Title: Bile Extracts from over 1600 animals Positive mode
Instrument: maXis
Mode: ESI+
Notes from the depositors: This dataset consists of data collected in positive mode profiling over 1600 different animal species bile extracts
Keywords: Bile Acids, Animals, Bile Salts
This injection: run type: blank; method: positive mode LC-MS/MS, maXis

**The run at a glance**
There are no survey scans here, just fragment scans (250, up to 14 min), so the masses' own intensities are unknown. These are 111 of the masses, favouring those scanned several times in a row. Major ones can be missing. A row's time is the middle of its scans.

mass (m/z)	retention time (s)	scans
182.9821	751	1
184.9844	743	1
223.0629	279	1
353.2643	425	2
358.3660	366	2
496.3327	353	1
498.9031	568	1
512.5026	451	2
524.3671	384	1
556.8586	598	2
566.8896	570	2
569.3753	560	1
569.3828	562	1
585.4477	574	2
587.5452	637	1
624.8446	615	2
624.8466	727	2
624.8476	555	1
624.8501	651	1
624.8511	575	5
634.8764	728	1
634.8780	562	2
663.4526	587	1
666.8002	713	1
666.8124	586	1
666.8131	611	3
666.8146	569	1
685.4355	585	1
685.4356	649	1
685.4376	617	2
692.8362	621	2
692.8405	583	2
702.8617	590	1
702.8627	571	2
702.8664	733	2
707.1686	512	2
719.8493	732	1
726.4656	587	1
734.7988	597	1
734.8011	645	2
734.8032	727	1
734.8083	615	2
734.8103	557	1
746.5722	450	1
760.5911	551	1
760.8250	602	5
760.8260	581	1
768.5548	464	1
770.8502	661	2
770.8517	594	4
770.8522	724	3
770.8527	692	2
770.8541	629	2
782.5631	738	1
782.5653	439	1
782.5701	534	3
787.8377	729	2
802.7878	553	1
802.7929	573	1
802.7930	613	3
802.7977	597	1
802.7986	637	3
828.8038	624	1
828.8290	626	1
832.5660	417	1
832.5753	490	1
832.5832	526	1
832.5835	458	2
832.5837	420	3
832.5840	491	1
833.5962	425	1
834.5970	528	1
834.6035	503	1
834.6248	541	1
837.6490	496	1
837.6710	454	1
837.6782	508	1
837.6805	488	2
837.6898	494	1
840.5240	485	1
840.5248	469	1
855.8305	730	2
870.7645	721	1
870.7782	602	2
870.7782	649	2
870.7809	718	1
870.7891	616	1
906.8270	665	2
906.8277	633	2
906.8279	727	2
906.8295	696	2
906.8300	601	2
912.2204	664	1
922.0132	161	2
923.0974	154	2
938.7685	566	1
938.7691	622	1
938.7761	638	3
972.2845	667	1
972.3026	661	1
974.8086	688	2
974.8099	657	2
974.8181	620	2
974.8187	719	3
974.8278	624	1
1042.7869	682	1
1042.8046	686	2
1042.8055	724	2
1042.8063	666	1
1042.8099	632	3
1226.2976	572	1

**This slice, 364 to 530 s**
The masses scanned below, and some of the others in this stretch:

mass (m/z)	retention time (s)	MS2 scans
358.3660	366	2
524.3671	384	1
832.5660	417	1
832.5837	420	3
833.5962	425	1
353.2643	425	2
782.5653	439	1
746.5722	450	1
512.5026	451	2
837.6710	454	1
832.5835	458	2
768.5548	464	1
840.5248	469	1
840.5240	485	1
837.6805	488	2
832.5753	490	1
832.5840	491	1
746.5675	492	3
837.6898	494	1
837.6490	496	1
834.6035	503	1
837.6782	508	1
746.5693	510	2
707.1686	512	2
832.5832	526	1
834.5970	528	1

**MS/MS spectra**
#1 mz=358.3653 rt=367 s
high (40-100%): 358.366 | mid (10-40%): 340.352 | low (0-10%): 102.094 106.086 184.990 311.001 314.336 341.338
Ion formula C22H48NO2+; adduct and structure open. A better scan would help confirm this.

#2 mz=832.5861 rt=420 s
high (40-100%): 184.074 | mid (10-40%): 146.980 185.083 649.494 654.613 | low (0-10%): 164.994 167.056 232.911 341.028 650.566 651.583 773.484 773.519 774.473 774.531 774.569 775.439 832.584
Likely formula C48H82NO8P ([M+H]+, ion C48H83NO8P+).
Peak assignments: 164.994 C4H6O5P+; 832.584 C48H83NO8P+ (precursor)

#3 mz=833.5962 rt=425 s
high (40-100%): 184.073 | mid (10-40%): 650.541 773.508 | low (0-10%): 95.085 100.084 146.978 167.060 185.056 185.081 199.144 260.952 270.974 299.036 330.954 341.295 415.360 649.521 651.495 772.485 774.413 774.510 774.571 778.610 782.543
Likely the lipid PC 36:3;O2 (C44H82NO10P, [M+NH4]+).
Peak assignments: 184.073 C5H15NO4P+; 185.081 C9H13O4+; 199.144 C10H19N2O2+; 415.360 C28H47O2+

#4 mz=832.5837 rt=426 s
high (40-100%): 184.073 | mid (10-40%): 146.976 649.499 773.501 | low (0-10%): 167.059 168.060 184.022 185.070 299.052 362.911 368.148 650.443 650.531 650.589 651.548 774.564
Likely formula C48H82NO8P ([M+H]+, ion C48H83NO8P+).
Peak assignments: 184.073 C5H15NO4P+

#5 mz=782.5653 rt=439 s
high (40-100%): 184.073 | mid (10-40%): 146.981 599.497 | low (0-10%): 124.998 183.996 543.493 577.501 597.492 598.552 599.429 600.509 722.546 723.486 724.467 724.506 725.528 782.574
Ion formula probably C42H82NNaO8P+.
Peak assignments: 146.981 C2H5NaO4P+; 782.574 C42H82NNaO8P+ (precursor)

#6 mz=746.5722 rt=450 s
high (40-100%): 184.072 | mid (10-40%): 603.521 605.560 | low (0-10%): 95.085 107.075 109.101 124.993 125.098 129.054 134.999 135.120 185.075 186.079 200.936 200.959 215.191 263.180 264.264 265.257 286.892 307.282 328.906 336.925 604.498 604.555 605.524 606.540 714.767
Ion formula probably C41H81NO8P+.
Peak assignments: 109.101 C8H13+; 184.072 C5H15NO4P+; 605.524 C35H74O5P+; 605.560 C36H78O4P+

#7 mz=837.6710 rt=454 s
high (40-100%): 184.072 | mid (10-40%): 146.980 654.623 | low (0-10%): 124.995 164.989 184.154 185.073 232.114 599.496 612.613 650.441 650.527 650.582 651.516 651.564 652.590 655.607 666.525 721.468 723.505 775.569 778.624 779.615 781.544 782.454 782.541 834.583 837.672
Ion formula probably C47H95N2NaO6P+. A better scan would help confirm this.

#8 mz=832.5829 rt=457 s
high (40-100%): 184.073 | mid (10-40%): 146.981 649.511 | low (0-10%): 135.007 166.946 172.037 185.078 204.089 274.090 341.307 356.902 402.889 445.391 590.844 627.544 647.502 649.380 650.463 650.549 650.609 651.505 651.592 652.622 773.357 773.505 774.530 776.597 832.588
Likely the lipid PC 40:7 (C48H82NO8P, [M+H]+).
Peak assignments: 184.073 C5H15NO4P+; 649.380 C36H58O8P+; 651.592 C41H79O5+; 773.505 C45H74O8P+ (loss of C3H9N); 832.588 C48H83NO8P+ (precursor)

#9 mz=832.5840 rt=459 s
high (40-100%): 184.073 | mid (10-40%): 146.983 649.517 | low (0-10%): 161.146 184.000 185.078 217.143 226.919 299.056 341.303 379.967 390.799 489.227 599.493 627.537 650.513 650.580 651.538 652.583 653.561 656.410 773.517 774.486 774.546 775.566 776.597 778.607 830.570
Likely the lipid PC 40:7 (C48H82NO8P, [M+H]+).
Peak assignments: 146.983 C4H4O4P+; 184.073 C5H15NO4P+; 627.537 C41H71O4+; 773.517 C45H74O8P+ (loss of C3H9N)

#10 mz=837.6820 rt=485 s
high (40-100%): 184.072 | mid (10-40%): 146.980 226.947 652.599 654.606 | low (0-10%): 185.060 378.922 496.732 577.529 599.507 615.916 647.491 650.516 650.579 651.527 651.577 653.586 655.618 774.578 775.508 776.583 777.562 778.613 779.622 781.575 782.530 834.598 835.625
A weak lead: SM 44:4;O2, C49H93N2O6P, [M+H]+.
Peak assignments: 184.072 C5H15NO4P+; 185.060 C12H9O2+; 650.579 C37H81NO5P+; 652.599 C44H78NO2+; 778.613 C46H85NO6P+ (loss of C3H9N)

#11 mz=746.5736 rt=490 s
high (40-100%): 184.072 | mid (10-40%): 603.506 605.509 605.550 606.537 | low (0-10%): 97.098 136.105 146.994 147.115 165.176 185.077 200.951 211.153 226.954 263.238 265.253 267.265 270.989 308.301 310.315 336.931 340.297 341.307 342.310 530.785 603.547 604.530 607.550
Ion formula probably C41H81NO8P+.
Peak assignments: 184.072 C5H15NO4P+; 263.238 C18H31O+; 265.253 C18H33O+; 603.547 C36H76O4P+; 604.530 C38H70NO4+; 605.550 C39H73O4+

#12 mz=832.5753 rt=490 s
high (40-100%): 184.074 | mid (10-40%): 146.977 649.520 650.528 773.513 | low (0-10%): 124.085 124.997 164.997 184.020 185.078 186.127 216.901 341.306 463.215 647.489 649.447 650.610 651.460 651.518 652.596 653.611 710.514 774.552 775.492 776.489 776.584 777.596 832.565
Ion formula probably C46H84NNaO8P+. Likely class: Glycerophospholipids.
Peak assignments: 184.020 C5H7NNaO5+; 773.513 C43H75NaO8P+ (loss of C3H9N); 776.584 C44H84NNaO6P+ (loss of C2O2)

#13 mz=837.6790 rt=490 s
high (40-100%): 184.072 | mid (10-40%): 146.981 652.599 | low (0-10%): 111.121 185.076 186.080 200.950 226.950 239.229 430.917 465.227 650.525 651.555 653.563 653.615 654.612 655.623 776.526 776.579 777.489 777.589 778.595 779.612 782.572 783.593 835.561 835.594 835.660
Likely formula C49H93N2O6P ([M+H]+, ion C49H94N2O6P+).
Peak assignments: 184.072 C5H15NO4P+; 652.599 C44H78NO2+; 779.612 C45H84N2O6P+ (loss of C4H10)

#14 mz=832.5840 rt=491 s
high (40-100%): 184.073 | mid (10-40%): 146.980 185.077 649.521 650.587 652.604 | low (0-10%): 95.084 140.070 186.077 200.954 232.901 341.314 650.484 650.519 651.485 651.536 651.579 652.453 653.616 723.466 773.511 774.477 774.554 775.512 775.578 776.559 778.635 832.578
A weak lead: PC 40:7, C48H82NO8P, [M+H]+.
Peak assignments: 140.070 C7H10NO2+; 184.073 C5H15NO4P+; 650.484 C38H69NO5P+; 652.604 C44H78NO2+; 773.511 C45H74O8P+ (loss of C3H9N); 776.559 C45H79NO7P+ (loss of C3H4O); 832.578 C48H83NO8P+ (precursor)

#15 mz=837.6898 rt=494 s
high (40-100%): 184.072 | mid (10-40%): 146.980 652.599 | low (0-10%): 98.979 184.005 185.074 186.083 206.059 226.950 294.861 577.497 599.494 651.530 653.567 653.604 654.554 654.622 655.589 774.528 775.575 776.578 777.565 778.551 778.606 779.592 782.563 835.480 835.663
Ion formula probably C49H94N2O6P+. A better scan would help confirm this.
Peak assignments: 184.072 C5H15NO4P+; 652.599 C44H78NO2+; 778.606 C46H85NO6P+ (loss of C3H9N)

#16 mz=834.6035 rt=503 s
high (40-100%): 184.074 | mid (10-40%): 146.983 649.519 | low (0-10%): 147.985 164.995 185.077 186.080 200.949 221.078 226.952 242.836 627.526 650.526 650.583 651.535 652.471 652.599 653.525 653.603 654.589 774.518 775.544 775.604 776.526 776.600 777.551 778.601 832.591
Likely the lipid PC 40:6 (C48H84NO8P, [M+H]+).
Peak assignments: 146.983 C4H4O4P+; 654.589 C40H81NO3P+; 776.526 C44H75NO8P+ (loss of C4H10)

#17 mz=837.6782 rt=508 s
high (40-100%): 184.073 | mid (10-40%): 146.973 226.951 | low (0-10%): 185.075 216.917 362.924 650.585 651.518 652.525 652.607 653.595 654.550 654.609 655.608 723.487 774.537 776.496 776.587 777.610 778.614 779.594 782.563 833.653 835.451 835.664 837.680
Likely formula C49H93N2O6P ([M+H]+, ion C49H94N2O6P+).
Peak assignments: 184.073 C5H15NO4P+; 778.614 C46H85NO6P+ (loss of C3H9N); 837.680 C49H94N2O6P+ (precursor)

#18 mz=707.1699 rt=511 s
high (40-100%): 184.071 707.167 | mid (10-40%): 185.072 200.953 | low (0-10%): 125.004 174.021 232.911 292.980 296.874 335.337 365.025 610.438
Reads as siloxane background ion. A better scan would help confirm this.

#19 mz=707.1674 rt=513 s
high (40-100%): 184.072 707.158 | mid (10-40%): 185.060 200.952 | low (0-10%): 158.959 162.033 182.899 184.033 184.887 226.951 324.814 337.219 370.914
Reads as siloxane background ion. A better scan would help confirm this.

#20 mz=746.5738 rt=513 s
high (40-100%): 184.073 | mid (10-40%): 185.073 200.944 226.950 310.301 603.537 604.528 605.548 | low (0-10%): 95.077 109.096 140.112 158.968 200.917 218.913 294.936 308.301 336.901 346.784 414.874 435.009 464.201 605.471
Ion formula probably C41H81NO8P+.
Peak assignments: 184.073 C5H15NO4P+; 603.537 C39H71O4+; 604.528 C38H70NO4+; 605.548 C39H73O4+

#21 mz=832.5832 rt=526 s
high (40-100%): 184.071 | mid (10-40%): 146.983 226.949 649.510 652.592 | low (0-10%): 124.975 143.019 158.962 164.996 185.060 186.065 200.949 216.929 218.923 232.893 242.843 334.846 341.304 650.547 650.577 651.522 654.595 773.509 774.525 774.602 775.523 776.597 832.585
Likely the lipid PC 40:7 (C48H82NO8P, [M+H]+).
Peak assignments: 146.983 C4H4O4P+; 164.996 C4H6O5P+; 184.071 C5H15NO4P+; 185.060 C12H9O2+; 341.304 C21H41O3+; 773.509 C45H74O8P+ (loss of C3H9N); 775.523 C45H76O8P+ (loss of C3H7N); 832.585 C48H83NO8P+ (precursor)

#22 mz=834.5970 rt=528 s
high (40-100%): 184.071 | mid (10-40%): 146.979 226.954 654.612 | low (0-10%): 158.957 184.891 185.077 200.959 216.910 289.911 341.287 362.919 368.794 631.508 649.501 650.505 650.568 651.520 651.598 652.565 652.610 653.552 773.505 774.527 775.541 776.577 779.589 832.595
Likely the lipid PC 40:6 (C48H84NO8P, [M+H]+).
Peak assignments: 184.071 C5H15NO4P+; 779.589 C46H84O7P+ (loss of C2HNO)

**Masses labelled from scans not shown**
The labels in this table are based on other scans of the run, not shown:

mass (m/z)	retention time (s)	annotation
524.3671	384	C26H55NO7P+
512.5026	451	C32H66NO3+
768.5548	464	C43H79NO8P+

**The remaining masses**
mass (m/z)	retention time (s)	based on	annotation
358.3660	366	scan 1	probably C22H48NO2+
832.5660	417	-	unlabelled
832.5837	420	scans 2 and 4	probably C48H82NO8P [M+H]+
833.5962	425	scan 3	likely PC 36:3;O2, C44H82NO10P [M+NH4]+
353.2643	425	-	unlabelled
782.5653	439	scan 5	tentatively C42H82NNaO8P+
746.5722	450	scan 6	tentatively C41H81NO8P+
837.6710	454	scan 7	tentatively C47H95N2NaO6P+
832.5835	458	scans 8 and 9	likely PC 40:7, C48H82NO8P [M+H]+
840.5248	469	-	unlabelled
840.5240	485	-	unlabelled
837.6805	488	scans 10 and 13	tentatively SM 44:4;O2, C49H93N2O6P [M+H]+
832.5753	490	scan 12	tentatively C46H84NNaO8P+
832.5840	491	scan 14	tentatively PC 40:7, C48H82NO8P [M+H]+
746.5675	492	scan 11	tentatively C41H81NO8P+
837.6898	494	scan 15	tentatively C49H94N2O6P+
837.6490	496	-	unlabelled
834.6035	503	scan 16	likely PC 40:6, C48H84NO8P [M+H]+
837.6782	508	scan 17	probably C49H93N2O6P [M+H]+
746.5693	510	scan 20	tentatively C41H81NO8P+
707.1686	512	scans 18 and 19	probably a siloxane background ion
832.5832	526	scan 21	likely PC 40:7, C48H82NO8P [M+H]+
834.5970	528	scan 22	likely PC 40:6, C48H84NO8P [M+H]+